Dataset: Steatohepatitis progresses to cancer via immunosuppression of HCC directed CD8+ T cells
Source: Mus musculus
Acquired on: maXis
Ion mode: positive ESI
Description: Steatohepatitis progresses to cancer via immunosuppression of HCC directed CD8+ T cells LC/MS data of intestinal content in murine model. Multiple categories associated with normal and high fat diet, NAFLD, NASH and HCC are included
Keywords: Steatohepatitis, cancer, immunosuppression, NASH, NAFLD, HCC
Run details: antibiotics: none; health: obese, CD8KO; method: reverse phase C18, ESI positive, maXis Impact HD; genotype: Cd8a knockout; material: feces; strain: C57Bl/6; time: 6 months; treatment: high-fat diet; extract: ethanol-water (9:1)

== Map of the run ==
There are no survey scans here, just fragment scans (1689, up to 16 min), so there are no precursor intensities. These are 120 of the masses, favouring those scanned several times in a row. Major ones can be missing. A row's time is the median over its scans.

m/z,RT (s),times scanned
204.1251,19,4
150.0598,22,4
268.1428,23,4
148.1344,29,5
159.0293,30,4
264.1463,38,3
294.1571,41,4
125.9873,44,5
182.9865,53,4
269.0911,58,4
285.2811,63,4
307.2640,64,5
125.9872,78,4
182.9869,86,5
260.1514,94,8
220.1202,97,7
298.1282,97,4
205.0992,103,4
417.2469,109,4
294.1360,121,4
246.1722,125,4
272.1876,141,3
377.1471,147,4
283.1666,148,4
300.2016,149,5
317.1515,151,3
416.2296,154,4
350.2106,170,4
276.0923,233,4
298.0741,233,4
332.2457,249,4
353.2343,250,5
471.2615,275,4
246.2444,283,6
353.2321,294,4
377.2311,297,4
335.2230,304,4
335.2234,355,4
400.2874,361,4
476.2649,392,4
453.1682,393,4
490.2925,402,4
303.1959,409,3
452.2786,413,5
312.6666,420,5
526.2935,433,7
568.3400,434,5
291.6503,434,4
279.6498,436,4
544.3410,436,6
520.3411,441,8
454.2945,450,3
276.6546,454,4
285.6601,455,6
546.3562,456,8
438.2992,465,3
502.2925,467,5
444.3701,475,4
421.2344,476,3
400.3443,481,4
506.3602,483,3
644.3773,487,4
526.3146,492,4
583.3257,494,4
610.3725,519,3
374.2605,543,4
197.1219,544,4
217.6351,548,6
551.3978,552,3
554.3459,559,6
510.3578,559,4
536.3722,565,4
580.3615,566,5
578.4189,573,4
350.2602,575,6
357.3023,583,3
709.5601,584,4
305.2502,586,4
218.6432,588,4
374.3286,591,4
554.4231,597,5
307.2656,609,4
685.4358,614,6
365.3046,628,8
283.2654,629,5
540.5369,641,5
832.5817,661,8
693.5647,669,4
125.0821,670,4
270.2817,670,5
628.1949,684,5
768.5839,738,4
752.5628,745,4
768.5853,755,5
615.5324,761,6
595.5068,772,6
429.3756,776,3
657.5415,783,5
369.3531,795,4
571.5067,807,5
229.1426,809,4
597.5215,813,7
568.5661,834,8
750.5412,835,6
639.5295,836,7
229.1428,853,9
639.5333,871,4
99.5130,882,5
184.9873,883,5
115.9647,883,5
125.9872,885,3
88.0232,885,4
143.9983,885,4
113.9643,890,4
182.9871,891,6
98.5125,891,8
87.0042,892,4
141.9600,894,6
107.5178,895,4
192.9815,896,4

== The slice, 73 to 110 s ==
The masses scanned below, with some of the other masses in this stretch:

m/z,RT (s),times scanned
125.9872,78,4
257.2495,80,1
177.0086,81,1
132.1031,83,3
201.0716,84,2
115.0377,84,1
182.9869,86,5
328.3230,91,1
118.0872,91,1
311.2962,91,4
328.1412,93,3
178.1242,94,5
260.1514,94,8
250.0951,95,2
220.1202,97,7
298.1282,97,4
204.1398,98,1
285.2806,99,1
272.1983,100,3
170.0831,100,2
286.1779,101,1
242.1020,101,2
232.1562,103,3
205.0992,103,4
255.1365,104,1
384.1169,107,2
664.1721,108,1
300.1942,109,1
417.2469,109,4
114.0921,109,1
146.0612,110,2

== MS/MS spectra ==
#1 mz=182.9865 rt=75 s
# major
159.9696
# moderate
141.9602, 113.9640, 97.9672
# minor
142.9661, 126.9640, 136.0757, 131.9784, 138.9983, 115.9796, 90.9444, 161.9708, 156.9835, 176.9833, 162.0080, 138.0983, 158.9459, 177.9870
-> Likely inorganic or metal-containing ion. (p = 0.80)

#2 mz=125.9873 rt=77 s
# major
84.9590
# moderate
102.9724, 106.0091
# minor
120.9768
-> Likely calcium adduct ion: CaC3H4NO2+. (p = 0.65)

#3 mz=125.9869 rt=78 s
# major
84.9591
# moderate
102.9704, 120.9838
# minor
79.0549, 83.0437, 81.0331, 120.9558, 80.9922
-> Likely calcium adduct ion: CaC3H4NO2+. (p = 0.65)

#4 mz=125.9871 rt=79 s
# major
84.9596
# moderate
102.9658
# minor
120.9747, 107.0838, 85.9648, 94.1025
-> Likely inorganic or metal-containing ion. (p = 0.80)

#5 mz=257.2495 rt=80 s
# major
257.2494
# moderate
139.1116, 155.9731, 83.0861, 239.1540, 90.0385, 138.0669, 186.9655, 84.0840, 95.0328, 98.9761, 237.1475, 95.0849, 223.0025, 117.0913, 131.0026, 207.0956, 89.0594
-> Best ion formula, uncertain: C16H33O2+. Some main peaks are unassigned, so the spectrum may be mixed.

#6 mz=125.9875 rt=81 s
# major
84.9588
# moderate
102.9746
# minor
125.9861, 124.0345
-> Likely calcium adduct ion: CaC3H4NO2+. (p = 0.65)

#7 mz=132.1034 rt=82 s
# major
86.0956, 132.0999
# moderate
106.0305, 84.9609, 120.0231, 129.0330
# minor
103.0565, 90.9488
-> Tentative formulas, best first: C6H14NO2+, score 0.26. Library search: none.

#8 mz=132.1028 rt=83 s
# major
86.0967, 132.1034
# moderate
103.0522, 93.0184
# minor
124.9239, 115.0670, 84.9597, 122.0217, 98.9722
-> [M+H]+ of C6H13NO2; a weak lead is Leucine, CC(C)CC(N)C(=O)O or something close to it. (p = 0.59). Likely class: Carboxylic acids and derivatives.
Assigned peaks:
  m/z 86.0967 C5H12N+
  m/z 132.1034 C6H14NO2+ (precursor)

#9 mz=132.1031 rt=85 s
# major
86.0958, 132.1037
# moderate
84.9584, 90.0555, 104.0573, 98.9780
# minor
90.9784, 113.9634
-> [M+H]+ of C6H13NO2; a weak lead is Leucine, CC(C)CC(N)C(=O)O or something close to it. (p = 0.57). Likely class: Carboxylic acids and derivatives.
Assigned peaks:
  m/z 86.0958 C5H12N+
  m/z 90.0555 C3H8NO2+
  m/z 132.1037 C6H14NO2+ (precursor)

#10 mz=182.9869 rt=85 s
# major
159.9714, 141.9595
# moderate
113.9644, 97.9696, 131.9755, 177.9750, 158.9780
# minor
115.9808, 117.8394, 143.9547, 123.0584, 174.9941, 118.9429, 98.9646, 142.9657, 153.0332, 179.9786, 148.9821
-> Likely inorganic or metal-containing ion. (p = 0.80)

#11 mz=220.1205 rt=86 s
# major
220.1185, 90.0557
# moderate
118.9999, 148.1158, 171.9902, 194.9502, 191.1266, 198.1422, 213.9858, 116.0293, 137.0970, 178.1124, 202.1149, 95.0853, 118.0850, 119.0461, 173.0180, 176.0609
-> Ion formula C9H18NO5+; adduct and structure open. This scan alone may not settle the call. Some main peaks are unassigned, so the spectrum may be mixed.

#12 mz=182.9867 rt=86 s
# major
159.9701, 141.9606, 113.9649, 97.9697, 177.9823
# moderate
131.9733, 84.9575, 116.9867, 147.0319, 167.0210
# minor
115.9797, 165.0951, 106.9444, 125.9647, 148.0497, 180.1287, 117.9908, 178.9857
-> Likely inorganic or metal-containing ion. (p = 0.80)

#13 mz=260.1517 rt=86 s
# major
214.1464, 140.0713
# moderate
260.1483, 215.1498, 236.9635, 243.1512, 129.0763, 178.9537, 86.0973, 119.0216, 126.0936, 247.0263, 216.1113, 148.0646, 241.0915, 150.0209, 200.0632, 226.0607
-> Ion C12H22NO5+, likely [M+H]+ of C12H21NO5; structure open. (p = 0.73).
Assigned peaks:
  m/z 86.0973 C5H12N+
  m/z 126.0936 C7H12NO+
  m/z 140.0713 C7H10NO2+
  m/z 214.1464 C11H20NO3+
  m/z 260.1483 C12H22NO5+ (precursor)

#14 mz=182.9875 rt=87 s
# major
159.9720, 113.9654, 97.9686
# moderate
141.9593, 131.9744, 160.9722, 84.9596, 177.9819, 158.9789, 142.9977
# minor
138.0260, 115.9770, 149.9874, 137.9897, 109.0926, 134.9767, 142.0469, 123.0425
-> Likely inorganic or metal-containing ion. (p = 0.80)

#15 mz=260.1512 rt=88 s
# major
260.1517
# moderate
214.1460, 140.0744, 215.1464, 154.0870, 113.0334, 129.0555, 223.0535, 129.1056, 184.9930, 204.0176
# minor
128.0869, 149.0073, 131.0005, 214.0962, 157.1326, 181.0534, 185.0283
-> Best ion formula, uncertain: C12H22NO5+.

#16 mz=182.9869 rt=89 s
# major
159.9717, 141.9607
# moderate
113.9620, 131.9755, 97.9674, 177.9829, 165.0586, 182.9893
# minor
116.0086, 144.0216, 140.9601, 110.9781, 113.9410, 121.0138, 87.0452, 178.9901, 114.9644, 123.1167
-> Likely inorganic or metal-containing ion. (p = 0.80)

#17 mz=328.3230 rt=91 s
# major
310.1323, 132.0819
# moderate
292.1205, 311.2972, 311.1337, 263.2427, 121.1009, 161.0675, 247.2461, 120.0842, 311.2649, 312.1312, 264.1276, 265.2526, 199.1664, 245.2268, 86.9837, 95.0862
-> Best ion formula, uncertain: C20H42NO2+. Some main peaks are unassigned, so the spectrum may be mixed.

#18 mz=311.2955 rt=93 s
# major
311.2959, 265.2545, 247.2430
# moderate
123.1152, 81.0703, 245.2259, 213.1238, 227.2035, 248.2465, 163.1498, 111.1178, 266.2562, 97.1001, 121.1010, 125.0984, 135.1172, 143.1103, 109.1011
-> Ion C20H39O2+, likely [M+H]+ of C20H38O2; structure open. (p = 0.74).
Assigned peaks:
  m/z 81.0703 C6H9+
  m/z 97.1001 C7H13+
  m/z 109.1011 C8H13+
  m/z 111.1178 C8H15+
  m/z 121.1010 C9H13+
  m/z 125.0984 C8H13O+
  m/z 135.1172 C10H15+
  m/z 163.1498 C12H19+
  m/z 227.2035 C14H27O2+
  m/z 245.2259 C18H29+
  m/z 247.2430 C18H31+
  m/z 265.2545 C18H33O+
  m/z 311.2959 C20H39O2+ (precursor)

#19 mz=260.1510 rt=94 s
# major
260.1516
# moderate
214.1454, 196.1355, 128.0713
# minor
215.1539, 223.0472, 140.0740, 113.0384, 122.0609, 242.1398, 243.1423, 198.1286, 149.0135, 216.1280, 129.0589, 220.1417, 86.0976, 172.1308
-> Best ion formula, uncertain: C12H22NO5+. (p = 0.62). Likely class: Carboxylic acids and derivatives.
Assigned peaks:
  m/z 86.0976 C5H12N+
  m/z 113.0384 C9H5+
  m/z 122.0609 C7H8NO+
  m/z 128.0713 C6H10NO2+
  m/z 196.1355 C11H18NO2+
  m/z 214.1454 C11H20NO3+
  m/z 242.1398 C12H20NO4+
  m/z 260.1516 C12H22NO5+ (precursor)

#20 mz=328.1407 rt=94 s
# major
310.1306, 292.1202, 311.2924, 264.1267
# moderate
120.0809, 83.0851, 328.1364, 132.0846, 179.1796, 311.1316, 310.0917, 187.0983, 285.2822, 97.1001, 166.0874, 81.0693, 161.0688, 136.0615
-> Ion C15H22NO7+, likely [M+H]+ of C15H21NO7; structure open. (p = 0.76).
Assigned peaks:
  m/z 81.0693 C6H9+
  m/z 83.0851 C6H11+
  m/z 97.1001 C7H13+
  m/z 120.0809 C8H10N+
  m/z 136.0615 C4H10NO4+
  m/z 166.0874 C9H12NO2+
  m/z 187.0983 C9H15O4+
  m/z 264.1267 C14H18NO4+
  m/z 292.1202 C15H18NO5+
  m/z 310.1306 C15H20NO6+

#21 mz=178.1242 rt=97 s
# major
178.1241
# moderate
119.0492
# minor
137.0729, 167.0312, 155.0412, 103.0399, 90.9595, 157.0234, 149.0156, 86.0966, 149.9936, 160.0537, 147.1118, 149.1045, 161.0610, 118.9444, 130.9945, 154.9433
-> Ion formula C11H16NO+; adduct and structure open. This scan alone may not settle the call.

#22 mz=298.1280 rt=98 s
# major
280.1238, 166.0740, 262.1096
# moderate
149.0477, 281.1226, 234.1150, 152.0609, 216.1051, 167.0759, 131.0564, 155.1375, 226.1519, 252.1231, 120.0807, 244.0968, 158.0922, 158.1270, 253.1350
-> Ion formula C14H20NO6+; adduct and structure open. This scan alone may not settle the call. Some main peaks are unassigned, so the spectrum may be mixed.

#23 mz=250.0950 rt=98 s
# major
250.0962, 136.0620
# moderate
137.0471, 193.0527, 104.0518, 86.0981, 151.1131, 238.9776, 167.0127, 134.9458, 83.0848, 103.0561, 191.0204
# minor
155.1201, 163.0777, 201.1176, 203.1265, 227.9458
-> Ion formula C10H12N5O3+; adduct and structure open. This scan alone may not settle the call.

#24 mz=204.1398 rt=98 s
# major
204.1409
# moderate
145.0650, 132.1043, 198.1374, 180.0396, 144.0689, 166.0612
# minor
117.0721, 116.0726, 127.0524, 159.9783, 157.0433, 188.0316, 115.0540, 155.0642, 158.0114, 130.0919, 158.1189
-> Neutral losses: C3H9N to 145.0650. No formula scored well. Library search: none.

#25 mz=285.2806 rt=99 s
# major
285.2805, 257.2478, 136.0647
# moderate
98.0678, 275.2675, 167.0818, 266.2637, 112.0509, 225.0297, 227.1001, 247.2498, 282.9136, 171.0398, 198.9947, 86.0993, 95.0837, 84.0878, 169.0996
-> Best ion formula, uncertain: C18H37O2+. This scan alone may not settle the call. Some main peaks are unassigned, so the spectrum may be mixed.

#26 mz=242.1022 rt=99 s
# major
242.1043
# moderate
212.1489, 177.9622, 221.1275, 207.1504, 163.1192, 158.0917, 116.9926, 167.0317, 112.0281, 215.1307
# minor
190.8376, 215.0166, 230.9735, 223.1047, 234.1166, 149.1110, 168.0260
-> Best ion formula, uncertain: C11H16NO5+. This scan alone may not settle the call.

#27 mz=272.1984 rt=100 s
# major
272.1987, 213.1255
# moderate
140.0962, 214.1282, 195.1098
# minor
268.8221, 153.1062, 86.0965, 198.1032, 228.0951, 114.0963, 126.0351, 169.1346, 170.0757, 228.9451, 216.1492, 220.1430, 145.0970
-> Neutral losses: C3H9N to 213.1255. Fragments with one fitting formula: 86.0965 C5H12N+. Tentative formulas, best first: C13H26N3O3+, score 0.27. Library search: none.

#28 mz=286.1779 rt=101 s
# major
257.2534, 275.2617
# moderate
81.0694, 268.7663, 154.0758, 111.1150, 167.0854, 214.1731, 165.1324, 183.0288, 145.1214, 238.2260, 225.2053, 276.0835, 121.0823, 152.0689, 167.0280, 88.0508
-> Best ion formula, uncertain: C13H24N3O4+. This scan alone may not settle the call. Some main peaks are unassigned, so the spectrum may be mixed.

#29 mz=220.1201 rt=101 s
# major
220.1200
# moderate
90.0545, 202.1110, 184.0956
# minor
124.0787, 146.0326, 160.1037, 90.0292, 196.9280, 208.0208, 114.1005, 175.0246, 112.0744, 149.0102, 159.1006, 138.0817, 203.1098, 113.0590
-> Ion formula C9H18NO5+; adduct and structure open. This scan alone may not settle the call.

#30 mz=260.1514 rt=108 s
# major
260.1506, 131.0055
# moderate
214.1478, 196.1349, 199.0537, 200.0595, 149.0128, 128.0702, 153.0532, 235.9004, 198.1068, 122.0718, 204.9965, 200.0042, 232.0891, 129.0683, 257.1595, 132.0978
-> Best ion formula, uncertain: C12H22NO5+. The call may need more than this one scan.

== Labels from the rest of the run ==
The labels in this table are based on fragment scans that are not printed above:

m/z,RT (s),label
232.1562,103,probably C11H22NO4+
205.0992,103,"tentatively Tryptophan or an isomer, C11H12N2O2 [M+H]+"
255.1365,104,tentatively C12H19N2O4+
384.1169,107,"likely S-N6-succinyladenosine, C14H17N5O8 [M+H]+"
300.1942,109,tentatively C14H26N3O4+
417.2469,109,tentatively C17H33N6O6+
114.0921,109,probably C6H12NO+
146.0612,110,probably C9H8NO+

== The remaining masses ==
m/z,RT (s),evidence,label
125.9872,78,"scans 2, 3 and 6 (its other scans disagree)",probably a calcium adduct ion
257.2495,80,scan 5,tentatively C16H33O2+ (the spectrum may be mixed)
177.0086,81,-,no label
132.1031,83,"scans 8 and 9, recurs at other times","tentatively Leucine or an isomer, C6H13NO2 [M+H]+ (perhaps background, or a peak's tail)"
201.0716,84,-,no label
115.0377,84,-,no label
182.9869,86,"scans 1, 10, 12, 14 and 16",probably an inorganic or metal-containing ion
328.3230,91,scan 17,tentatively C20H42NO2+ (the spectrum may be mixed)
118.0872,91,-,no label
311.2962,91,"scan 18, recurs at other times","probably C20H38O2 [M+H]+ (perhaps background, or a peak's tail)"
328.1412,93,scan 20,probably C15H21NO7 [M+H]+
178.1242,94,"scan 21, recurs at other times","probably C11H16NO+ (perhaps background, or a peak's tail)"
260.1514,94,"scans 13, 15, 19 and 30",probably C12H21NO5 [M+H]+
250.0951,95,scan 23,probably C10H12N5O3+
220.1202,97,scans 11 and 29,probably C9H18NO5+ (the spectrum may be mixed)
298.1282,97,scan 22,probably C14H20NO6+ (the spectrum may be mixed)
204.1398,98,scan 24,no label
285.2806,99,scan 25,tentatively C18H37O2+ (the spectrum may be mixed)
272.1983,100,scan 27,no label
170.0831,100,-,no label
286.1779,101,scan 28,tentatively C13H24N3O4+ (the spectrum may be mixed)
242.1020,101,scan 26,tentatively C11H16NO5+
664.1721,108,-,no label